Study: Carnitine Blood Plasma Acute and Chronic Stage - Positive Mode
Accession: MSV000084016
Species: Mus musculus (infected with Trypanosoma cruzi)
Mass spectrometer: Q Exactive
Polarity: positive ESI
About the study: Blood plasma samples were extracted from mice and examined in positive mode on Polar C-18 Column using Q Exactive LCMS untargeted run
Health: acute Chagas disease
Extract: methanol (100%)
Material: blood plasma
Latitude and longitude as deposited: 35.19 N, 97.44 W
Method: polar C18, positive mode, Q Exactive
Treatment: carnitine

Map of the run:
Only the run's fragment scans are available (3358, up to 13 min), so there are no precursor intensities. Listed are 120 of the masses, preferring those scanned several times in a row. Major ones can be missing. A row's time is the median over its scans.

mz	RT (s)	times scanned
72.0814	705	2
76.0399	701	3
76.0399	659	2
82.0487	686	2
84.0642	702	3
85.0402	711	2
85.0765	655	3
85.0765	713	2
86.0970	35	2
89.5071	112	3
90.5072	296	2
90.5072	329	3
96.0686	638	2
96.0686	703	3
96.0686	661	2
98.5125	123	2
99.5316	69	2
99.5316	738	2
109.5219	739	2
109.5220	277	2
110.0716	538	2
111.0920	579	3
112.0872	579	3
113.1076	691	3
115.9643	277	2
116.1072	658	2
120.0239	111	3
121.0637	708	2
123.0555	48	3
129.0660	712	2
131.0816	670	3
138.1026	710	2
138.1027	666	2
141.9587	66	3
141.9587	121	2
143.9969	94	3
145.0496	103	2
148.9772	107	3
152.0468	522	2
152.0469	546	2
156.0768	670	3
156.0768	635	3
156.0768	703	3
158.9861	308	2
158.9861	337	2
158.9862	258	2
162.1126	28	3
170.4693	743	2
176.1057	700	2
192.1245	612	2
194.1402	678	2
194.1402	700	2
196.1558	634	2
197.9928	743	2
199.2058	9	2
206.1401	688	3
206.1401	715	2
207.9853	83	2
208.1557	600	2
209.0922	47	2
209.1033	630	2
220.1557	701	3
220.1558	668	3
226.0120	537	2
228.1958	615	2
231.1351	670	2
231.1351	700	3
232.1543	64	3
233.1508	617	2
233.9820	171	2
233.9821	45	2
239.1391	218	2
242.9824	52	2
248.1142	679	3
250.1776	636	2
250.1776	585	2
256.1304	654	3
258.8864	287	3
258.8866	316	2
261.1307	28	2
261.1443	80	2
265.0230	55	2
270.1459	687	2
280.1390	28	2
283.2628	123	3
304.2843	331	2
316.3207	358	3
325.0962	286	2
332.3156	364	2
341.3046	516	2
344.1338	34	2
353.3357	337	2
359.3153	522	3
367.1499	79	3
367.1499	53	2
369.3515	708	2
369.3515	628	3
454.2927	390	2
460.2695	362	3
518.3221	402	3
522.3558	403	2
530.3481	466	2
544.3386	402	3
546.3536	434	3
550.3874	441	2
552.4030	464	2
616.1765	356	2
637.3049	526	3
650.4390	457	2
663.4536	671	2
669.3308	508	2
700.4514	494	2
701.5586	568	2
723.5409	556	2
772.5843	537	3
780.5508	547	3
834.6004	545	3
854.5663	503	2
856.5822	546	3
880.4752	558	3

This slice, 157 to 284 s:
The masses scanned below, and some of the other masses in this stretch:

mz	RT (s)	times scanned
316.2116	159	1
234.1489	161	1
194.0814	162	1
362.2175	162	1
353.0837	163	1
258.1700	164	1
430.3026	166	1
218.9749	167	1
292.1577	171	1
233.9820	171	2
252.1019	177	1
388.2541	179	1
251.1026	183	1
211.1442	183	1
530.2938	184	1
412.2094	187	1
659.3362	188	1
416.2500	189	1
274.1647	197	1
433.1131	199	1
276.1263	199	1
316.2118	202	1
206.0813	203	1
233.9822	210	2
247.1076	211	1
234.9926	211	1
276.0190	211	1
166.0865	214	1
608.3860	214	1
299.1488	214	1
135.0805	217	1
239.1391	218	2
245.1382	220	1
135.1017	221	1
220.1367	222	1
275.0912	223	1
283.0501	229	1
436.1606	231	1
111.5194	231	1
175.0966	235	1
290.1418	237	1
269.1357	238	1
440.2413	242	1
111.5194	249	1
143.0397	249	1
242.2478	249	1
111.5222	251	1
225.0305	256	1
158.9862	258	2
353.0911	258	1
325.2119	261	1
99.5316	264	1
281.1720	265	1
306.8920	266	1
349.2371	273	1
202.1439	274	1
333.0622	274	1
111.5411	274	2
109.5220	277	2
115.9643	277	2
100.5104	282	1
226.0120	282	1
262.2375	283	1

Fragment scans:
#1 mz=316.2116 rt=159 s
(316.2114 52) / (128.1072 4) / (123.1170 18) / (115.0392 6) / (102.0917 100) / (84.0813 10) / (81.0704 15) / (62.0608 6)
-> Likely formula C16H29NO5 ([M+H]+, ion C16H30NO5+). Likely class: Fatty Acyls.
Ranked candidates for C16H29NO5 [M+H]+:
  COC(=O)CCC(=O)OCCN1C(C)(C)CC(O)CC1(C)C (11%)
  CC1(C)CC(OC(=O)CCCC(=O)O)CC(C)(C)N1CCO (in silico) (3%)
  COC(=O)CCC(=O)OC1CC(C)(C)N(CCO)C(C)(C)C1 (in silico) (3%)
  something else (83%)
Peaks:
  62.0608 = C2H8NO+
  81.0704 = C6H9+
  84.0813 = C5H10N+
  102.0917 = C5H12NO+
  115.0392 = C5H7O3+
  123.1170 = C9H15+
  128.1072 = C7H14NO+
  316.2114 = C16H30NO5+ (precursor)

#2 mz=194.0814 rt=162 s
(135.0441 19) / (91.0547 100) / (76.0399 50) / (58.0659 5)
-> Best structure, with high confidence: Phenylacetylglycine, O=C(O)CNC(=O)Cc1ccccc1 (C10H11NO3, [M+H]+). Likely class: Carboxylic acids and derivatives.
Ranked candidates for C10H11NO3 [M+H]+:
  Phenylacetylglycine, O=C(O)CNC(=O)Cc1ccccc1 (93%)
  something else (7%)
Peaks:
  58.0659 = C3H8N+
  76.0399 = C2H6NO2+
  91.0547 = C7H7+ benzyl/tropylium
  135.0441 = C8H7O2+ (C2H5NO lost)

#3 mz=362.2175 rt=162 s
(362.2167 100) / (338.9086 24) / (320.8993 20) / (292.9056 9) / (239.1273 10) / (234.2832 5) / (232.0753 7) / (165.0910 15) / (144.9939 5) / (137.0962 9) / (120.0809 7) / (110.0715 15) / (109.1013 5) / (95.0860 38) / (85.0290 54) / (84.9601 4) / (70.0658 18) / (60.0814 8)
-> Ion formula probably C17H32NO7+. A better scan would help confirm this.
Peaks:
  60.0814 = C3H10N+
  70.0658 = C4H8N+
  85.0290 = C4H5O2+
  95.0860 = C7H11+
  109.1013 = C8H13+
  120.0809 = C8H10N+
  137.0962 = C9H13O+
  165.0910 = C10H13O2+
  362.2167 = C17H32NO7+ (precursor)

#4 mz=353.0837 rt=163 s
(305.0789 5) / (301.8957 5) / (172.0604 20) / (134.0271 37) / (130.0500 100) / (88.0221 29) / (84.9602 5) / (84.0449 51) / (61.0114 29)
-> Likely formula C12H20N2O6S2 ([M+H]+, ion C12H21N2O6S2+). Likely class: Carboxylic acids and derivatives.
Ranked candidates for C12H20N2O6S2 [M+H]+:
  CSCSCC(NC(=O)CCC(NC(C)=O)C(=O)O)C(=O)O (in silico) (17%)
  something else (83%)
Peaks:
  61.0114 = C2H5S+
  84.0449 = C4H6NO+
  88.0221 = C3H6NS+
  130.0500 = C5H8NO3+
  134.0271 = C4H8NO2S+
  172.0604 = C7H10NO4+

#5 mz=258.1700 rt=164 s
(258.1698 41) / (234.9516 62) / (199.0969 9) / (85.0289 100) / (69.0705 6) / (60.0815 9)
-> [M+H]+ of CAR 6:1, C13H23NO4 (rule-based lipid annotation).
Peaks:
  60.0815 = C3H10N+
  69.0705 = C5H9+
  85.0289 = C4H5O2+
  199.0969 = C10H15O4+ (C3H9N lost)
  258.1698 = C13H24NO4+ (precursor)

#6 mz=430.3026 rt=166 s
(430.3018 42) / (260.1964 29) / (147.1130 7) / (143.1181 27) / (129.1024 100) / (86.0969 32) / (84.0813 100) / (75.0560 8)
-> Likely formula C20H39N5O5 ([M+H]+, ion C20H40N5O5+).
Peaks:
  75.0560 = C2H7N2O+
  84.0813 = C5H10N+
  86.0969 = C5H12N+
  129.1024 = C6H13N2O+
  143.1181 = C7H15N2O+
  147.1130 = C6H15N2O2+
  260.1964 = C12H26N3O3+
  430.3018 = C20H40N5O5+ (precursor)

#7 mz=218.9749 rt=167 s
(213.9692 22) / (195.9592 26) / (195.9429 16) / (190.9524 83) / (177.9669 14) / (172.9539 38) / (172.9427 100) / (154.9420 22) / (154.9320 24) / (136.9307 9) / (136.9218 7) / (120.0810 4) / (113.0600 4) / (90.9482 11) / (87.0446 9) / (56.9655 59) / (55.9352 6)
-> Likely inorganic or metal-containing ion.

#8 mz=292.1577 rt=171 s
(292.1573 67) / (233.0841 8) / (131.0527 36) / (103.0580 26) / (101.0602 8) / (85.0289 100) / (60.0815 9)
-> Likely formula C13H26NO4S ([M]+, ion C13H26NO4S+). Likely class: Fatty Acyls.
Ranked candidates for C13H26NO4S [M]+:
  CSCCCCC(=O)OC(CC(=O)O)C[N+](C)(C)C (in silico) (22%)
  something else (78%)
Peaks:
  60.0815 = C3H10N+
  85.0289 = C4H5O2+
  101.0602 = C5H9O2+
  103.0580 = C5H11S+
  131.0527 = C6H11OS+
  233.0841 = C10H17O4S+ (C3H9N lost)
  292.1573 = C13H26NO4S+ (precursor)

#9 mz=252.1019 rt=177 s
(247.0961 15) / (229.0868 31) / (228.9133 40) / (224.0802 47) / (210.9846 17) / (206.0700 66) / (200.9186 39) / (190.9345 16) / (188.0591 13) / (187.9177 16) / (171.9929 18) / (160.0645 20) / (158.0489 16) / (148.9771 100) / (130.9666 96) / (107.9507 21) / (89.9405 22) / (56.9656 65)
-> Ion formula probably C16H14NO2+. The call may need more than this one scan. Some main peaks are unassigned, so the spectrum may be mixed.

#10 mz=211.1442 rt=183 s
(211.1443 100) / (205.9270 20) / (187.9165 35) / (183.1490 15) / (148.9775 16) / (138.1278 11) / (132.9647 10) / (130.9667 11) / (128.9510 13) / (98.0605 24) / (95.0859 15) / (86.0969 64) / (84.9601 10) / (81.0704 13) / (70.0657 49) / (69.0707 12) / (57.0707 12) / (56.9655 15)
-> Ion formula C11H19N2O2+; adduct and structure open. Likely class: Carboxylic acids and derivatives.
Ranked candidates for C11H18N2O2 [M+H]+:
  Cyclo(proline-leucine), CC(C)CC1NC(=O)C2CCCN2C1=O (11%)
  something else (89%)
Peaks:
  57.0707 = C4H9+
  69.0707 = C5H9+
  70.0657 = C4H8N+
  81.0704 = C6H9+
  86.0969 = C5H12N+
  95.0859 = C7H11+
  98.0605 = C5H8NO+
  138.1278 = C9H16N+ (C2H3NO2 lost)
  183.1490 = C10H19N2O+ (CO lost)
  211.1443 = C11H19N2O2+ (precursor)

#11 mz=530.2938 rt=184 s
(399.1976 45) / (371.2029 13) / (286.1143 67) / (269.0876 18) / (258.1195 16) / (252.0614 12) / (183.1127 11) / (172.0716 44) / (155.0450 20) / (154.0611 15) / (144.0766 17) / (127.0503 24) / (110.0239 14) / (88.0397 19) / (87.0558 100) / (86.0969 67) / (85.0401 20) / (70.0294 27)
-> Likely formula C22H39N7O8 ([M+H]+, ion C22H40N7O8+). Likely class: Polypeptides.
Peaks:
  70.0294 = C3H4NO+
  85.0401 = C3H5N2O+
  86.0969 = C5H12N+
  87.0558 = C3H7N2O+
  88.0397 = C3H6NO2+
  110.0239 = C5H4NO2+
  127.0503 = C5H7N2O2+
  144.0766 = C5H10N3O2+
  154.0611 = C6H8N3O2+
  155.0450 = C6H7N2O3+
  172.0716 = C6H10N3O3+
  183.1127 = C9H15N2O2+
  252.0614 = C10H10N3O5+
  269.0876 = C8H11N7O4+•
  286.1143 = C10H16N5O5+

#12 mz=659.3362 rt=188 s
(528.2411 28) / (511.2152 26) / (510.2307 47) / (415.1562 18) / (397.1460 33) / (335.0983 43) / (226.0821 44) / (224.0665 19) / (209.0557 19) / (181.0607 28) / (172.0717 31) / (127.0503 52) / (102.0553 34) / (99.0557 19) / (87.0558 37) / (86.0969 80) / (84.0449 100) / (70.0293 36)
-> Likely formula C27H46N8O11 ([M+H]+, ion C27H47N8O11+). Likely class: Carboxylic acids and derivatives.
Peaks:
  70.0293 = C3H4NO+
  84.0449 = C4H6NO+
  86.0969 = C5H12N+
  87.0558 = C3H7N2O+
  99.0557 = C4H7N2O+
  102.0553 = C4H8NO2+
  127.0503 = C5H7N2O2+
  172.0717 = C6H10N3O3+
  181.0607 = C8H9N2O3+
  209.0557 = C9H9N2O4+
  224.0665 = C9H10N3O4+
  226.0821 = C9H12N3O4+
  510.2307 = C21H32N7O8+
  511.2152 = C21H31N6O9+
  528.2411 = C21H34N7O9+

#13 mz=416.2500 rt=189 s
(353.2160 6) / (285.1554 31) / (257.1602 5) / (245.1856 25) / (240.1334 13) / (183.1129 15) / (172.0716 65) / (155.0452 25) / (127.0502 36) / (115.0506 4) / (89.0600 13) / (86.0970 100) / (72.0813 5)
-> Likely formula C18H33N5O6 ([M+H]+, ion C18H34N5O6+). Likely class: Polypeptides.
Peaks:
  72.0813 = C4H10N+
  86.0970 = C5H12N+
  89.0600 = C4H9O2+
  115.0506 = C4H7N2O2+
  127.0502 = C5H7N2O2+
  155.0452 = C6H7N2O3+
  172.0716 = C6H10N3O3+
  183.1129 = C9H15N2O2+
  285.1554 = C12H21N4O4+

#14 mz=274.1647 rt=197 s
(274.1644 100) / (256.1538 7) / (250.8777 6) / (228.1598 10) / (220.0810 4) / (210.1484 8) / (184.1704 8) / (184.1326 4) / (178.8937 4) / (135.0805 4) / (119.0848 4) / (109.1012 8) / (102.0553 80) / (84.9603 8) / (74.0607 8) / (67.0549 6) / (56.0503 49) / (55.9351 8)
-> Likely formula C13H23NO5 ([M+H]+, ion C13H24NO5+). Likely class: Carboxylic acids and derivatives.
Peaks:
  56.0503 = C3H6N+
  67.0549 = C5H7+
  74.0607 = C3H8NO+
  102.0553 = C4H8NO2+
  109.1012 = C8H13+
  135.0805 = C9H11O+
  184.1704 = C11H22NO+ (C2H2O4 lost)
  228.1598 = C12H22NO3+ (CH2O2 lost)
  274.1644 = C13H24NO5+ (precursor)

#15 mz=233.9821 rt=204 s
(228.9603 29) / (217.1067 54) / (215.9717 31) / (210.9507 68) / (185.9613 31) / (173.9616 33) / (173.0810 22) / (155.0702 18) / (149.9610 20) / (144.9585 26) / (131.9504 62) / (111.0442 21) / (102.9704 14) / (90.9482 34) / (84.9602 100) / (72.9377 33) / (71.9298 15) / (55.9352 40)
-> Likely inorganic or metal-containing ion.

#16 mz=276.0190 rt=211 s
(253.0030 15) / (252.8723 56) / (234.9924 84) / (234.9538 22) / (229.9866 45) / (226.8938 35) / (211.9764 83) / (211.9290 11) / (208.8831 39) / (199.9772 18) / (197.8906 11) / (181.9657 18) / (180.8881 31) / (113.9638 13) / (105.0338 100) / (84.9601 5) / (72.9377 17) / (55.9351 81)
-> Likely inorganic or metal-containing ion.

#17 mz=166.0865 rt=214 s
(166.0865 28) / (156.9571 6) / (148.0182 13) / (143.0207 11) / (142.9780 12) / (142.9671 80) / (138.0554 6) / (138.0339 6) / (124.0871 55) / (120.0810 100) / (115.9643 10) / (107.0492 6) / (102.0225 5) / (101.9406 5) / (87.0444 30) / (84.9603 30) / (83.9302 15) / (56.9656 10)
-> Likely formula C9H11NO2 ([M+H]+, ion C9H12NO2+).

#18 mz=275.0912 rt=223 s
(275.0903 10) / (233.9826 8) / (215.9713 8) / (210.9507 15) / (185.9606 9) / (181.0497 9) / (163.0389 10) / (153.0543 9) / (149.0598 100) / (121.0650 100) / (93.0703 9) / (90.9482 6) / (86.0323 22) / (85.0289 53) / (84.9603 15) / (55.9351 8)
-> Tentatively 6'-Hydroxy-O-desmethylangolensin, CC(C(=O)c1c(O)cc(O)cc1O)c1ccc(O)cc1 (C15H14O5, [M+H]+). Likely class: Stilbenes.
Ranked candidates for C15H14O5 [M+H]+:
  6'-Hydroxy-O-desmethylangolensin, CC(C(=O)c1c(O)cc(O)cc1O)c1ccc(O)cc1 (59%)
  5'-Hydroxy-O-desmethylangolensin, CC(C(=O)c1cc(O)c(O)cc1O)c1ccc(O)cc1 (6%)
  3'-Hydroxy-O-desmethylangolensin, CC(C(=O)c1ccc(O)c(O)c1O)c1ccc(O)cc1 (4%)
  something else (31%)
Peaks:
  85.0289 = C4H5O2+
  93.0703 = C7H9+
  121.0650 = C8H9O+
  149.0598 = C9H9O2+
  153.0543 = C8H9O3+
  163.0389 = C9H7O3+
  181.0497 = C9H9O4+ (C6H6O lost)
  275.0903 = C15H15O5+ (precursor)

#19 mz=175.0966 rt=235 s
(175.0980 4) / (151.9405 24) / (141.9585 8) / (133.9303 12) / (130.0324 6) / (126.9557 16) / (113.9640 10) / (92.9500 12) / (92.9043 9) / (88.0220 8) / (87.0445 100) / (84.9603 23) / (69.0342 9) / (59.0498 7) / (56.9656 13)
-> Likely formula C8H14O4 ([M+H]+, ion C8H15O4+).
Ranked candidates for C8H14O4 [M+H]+:
  Fructone, CCOC(=O)CC1(C)OCCO1 (11%)
  propyl 1,4-dioxane-2-carboxylate, CCCOC(=O)C1COCCO1 (4%)
  something else (85%)
Peaks:
  59.0498 = C3H7O+
  69.0342 = C4H5O+
  87.0445 = C4H7O2+ (C4H8O2 lost)
  175.0980 = C8H15O4+ (precursor)

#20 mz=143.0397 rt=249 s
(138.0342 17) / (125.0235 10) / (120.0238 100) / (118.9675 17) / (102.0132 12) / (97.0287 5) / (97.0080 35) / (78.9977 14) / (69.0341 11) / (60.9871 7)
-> Low-mass fragments fit 69.0341 C4H5O+.

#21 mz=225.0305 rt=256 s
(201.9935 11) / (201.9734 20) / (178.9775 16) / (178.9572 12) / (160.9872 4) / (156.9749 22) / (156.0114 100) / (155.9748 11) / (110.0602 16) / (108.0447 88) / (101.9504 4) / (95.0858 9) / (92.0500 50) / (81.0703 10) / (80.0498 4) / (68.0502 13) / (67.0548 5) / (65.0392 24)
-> Likely formula C7H10N2O3S ([M+Na]+, ion C7H10N2NaO3S+). Likely class: Benzene and substituted derivatives.
Ranked candidates for C7H10N2O3S [M+Na]+:
  4-amino-N-methoxybenzenesulfonamide, CONS(=O)(=O)c1ccc(N)cc1 (18%)
  4-amino-N-hydroxy-N-methylbenzenesulfonamide, CN(O)S(=O)(=O)c1ccc(N)cc1 (7%)
  something else (75%)
Peaks:
  65.0392 = C5H5+
  67.0548 = C5H7+
  68.0502 = C4H6N+
  80.0498 = C5H6N+
  81.0703 = C6H9+
  92.0500 = C6H6N+
  108.0447 = C6H6NO+
  110.0602 = C6H8NO+
  156.0114 = C6H6NO2S+ (CH4NNaO lost)
  178.9775 = C6H4NaO3S+ (CH6N2 lost)

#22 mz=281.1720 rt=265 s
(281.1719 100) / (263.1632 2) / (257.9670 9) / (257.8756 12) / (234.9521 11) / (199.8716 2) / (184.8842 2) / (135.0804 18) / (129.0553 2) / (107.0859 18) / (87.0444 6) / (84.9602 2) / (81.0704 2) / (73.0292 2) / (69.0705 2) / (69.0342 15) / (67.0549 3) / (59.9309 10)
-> Likely formula C14H26O4 ([M+Na]+, ion C14H26NaO4+).
Ranked candidates for C14H26O4 [M+Na]+:
  Tetradecanedioic acid, O=C(O)CCCCCCCCCCCCC(=O)O (31%)
  something else (69%)
Peaks:
  67.0549 = C5H7+
  69.0342 = C4H5O+
  69.0705 = C5H9+
  73.0292 = C3H5O2+
  81.0704 = C6H9+
  87.0444 = C4H7O2+
  107.0859 = C8H11+
  129.0553 = C6H9O3+
  135.0804 = C9H11O+
  263.1632 = C14H24NaO3+ (H2O lost)
  281.1719 = C14H26NaO4+ (precursor)

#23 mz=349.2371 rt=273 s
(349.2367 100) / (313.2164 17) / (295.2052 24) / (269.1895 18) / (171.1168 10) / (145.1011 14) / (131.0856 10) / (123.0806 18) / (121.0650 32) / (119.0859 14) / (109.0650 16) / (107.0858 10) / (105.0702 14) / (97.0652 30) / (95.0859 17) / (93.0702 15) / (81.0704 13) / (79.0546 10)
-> Tentatively 20beta-dihydrocorticosterone, CC12CCC(=O)C=C1CCC1C2C(O)CC2(C)C(C(O)CO)CCC12 (C21H32O4, [M+H]+). Likely class: Steroids and steroid derivatives.
Ranked candidates for C21H32O4 [M+H]+:
  20beta-dihydrocorticosterone, CC12CCC(=O)C=C1CCC1C2C(O)CC2(C)C(C(O)CO)CCC12 (52%)
  CC12CCC3C(CCC4=CC(=O)CC(O)C43C)C1CCC2C(O)CO (5%)
  something else (43%)
Peaks:
  79.0546 = C6H7+
  81.0704 = C6H9+
  93.0702 = C7H9+
  95.0859 = C7H11+
  97.0652 = C6H9O+
  105.0702 = C8H9+
  107.0858 = C8H11+
  109.0650 = C7H9O+
  119.0859 = C9H11+
  121.0650 = C8H9O+
  123.0806 = C8H11O+
  131.0856 = C10H11+
  145.1011 = C11H13+
  171.1168 = C13H15+
  295.2052 = C21H27O+ (3 H2O lost)
  313.2164 = C21H29O2+ (2 H2O lost)
  349.2367 = C21H33O4+ (precursor)

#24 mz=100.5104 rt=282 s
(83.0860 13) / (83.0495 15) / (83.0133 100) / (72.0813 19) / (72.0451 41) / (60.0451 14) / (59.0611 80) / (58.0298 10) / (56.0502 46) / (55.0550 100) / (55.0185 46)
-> Unassigned.

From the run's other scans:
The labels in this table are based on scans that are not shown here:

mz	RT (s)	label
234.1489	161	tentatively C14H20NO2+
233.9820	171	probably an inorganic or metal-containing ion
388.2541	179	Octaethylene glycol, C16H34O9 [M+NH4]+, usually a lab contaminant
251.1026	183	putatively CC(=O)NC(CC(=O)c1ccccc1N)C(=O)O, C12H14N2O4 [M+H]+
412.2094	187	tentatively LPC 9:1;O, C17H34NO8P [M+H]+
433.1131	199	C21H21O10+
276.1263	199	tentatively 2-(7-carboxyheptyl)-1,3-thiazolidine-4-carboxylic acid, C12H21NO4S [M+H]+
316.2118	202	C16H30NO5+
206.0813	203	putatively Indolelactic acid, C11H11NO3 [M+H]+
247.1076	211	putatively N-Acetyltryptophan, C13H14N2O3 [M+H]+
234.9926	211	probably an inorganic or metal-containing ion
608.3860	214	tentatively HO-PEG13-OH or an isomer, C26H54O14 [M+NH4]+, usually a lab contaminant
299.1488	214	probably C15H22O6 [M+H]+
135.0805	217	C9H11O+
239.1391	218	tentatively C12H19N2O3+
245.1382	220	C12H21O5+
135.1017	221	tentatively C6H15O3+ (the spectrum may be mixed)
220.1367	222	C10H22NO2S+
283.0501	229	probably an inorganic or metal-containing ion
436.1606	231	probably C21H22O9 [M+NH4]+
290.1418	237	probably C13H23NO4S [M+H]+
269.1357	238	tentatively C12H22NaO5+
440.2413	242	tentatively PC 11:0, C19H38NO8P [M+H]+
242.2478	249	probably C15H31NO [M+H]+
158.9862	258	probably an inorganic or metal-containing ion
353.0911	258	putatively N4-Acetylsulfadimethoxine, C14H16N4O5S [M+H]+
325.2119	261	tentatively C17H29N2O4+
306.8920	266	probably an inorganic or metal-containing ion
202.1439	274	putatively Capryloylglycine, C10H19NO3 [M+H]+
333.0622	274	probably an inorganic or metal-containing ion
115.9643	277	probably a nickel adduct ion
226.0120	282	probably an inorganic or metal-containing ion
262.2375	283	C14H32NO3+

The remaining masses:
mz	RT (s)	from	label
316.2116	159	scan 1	probably C16H29NO5 [M+H]+
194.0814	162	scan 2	Phenylacetylglycine, C10H11NO3 [M+H]+
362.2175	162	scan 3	tentatively C17H32NO7+
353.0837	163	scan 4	probably C12H20N2O6S2 [M+H]+
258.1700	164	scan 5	CAR 6:1, C13H23NO4 [M+H]+
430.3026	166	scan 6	probably C20H39N5O5 [M+H]+
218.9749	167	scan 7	probably an inorganic or metal-containing ion
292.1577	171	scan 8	probably C13H26NO4S [M]+
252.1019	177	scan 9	tentatively C16H14NO2+ (the spectrum may be mixed)
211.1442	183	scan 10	C11H19N2O2+
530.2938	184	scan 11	probably C22H39N7O8 [M+H]+
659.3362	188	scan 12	probably C27H46N8O11 [M+H]+
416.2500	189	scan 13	probably C18H33N5O6 [M+H]+
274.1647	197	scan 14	probably C13H23NO5 [M+H]+
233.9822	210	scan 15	probably an inorganic or metal-containing ion
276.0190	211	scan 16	probably an inorganic or metal-containing ion
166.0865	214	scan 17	probably C9H11NO2 [M+H]+
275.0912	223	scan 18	tentatively 6'-Hydroxy-O-desmethylangolensin, C15H14O5 [M+H]+
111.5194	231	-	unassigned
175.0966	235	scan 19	probably C8H14O4 [M+H]+
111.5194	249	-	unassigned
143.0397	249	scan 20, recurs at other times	unassigned (perhaps background, or a peak's tail)
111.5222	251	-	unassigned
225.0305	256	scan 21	probably C7H10N2O3S [M+Na]+
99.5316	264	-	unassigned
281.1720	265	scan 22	probably C14H26O4 [M+Na]+
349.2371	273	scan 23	tentatively 20beta-dihydrocorticosterone, C21H32O4 [M+H]+
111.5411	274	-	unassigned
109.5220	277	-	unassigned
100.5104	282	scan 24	unassigned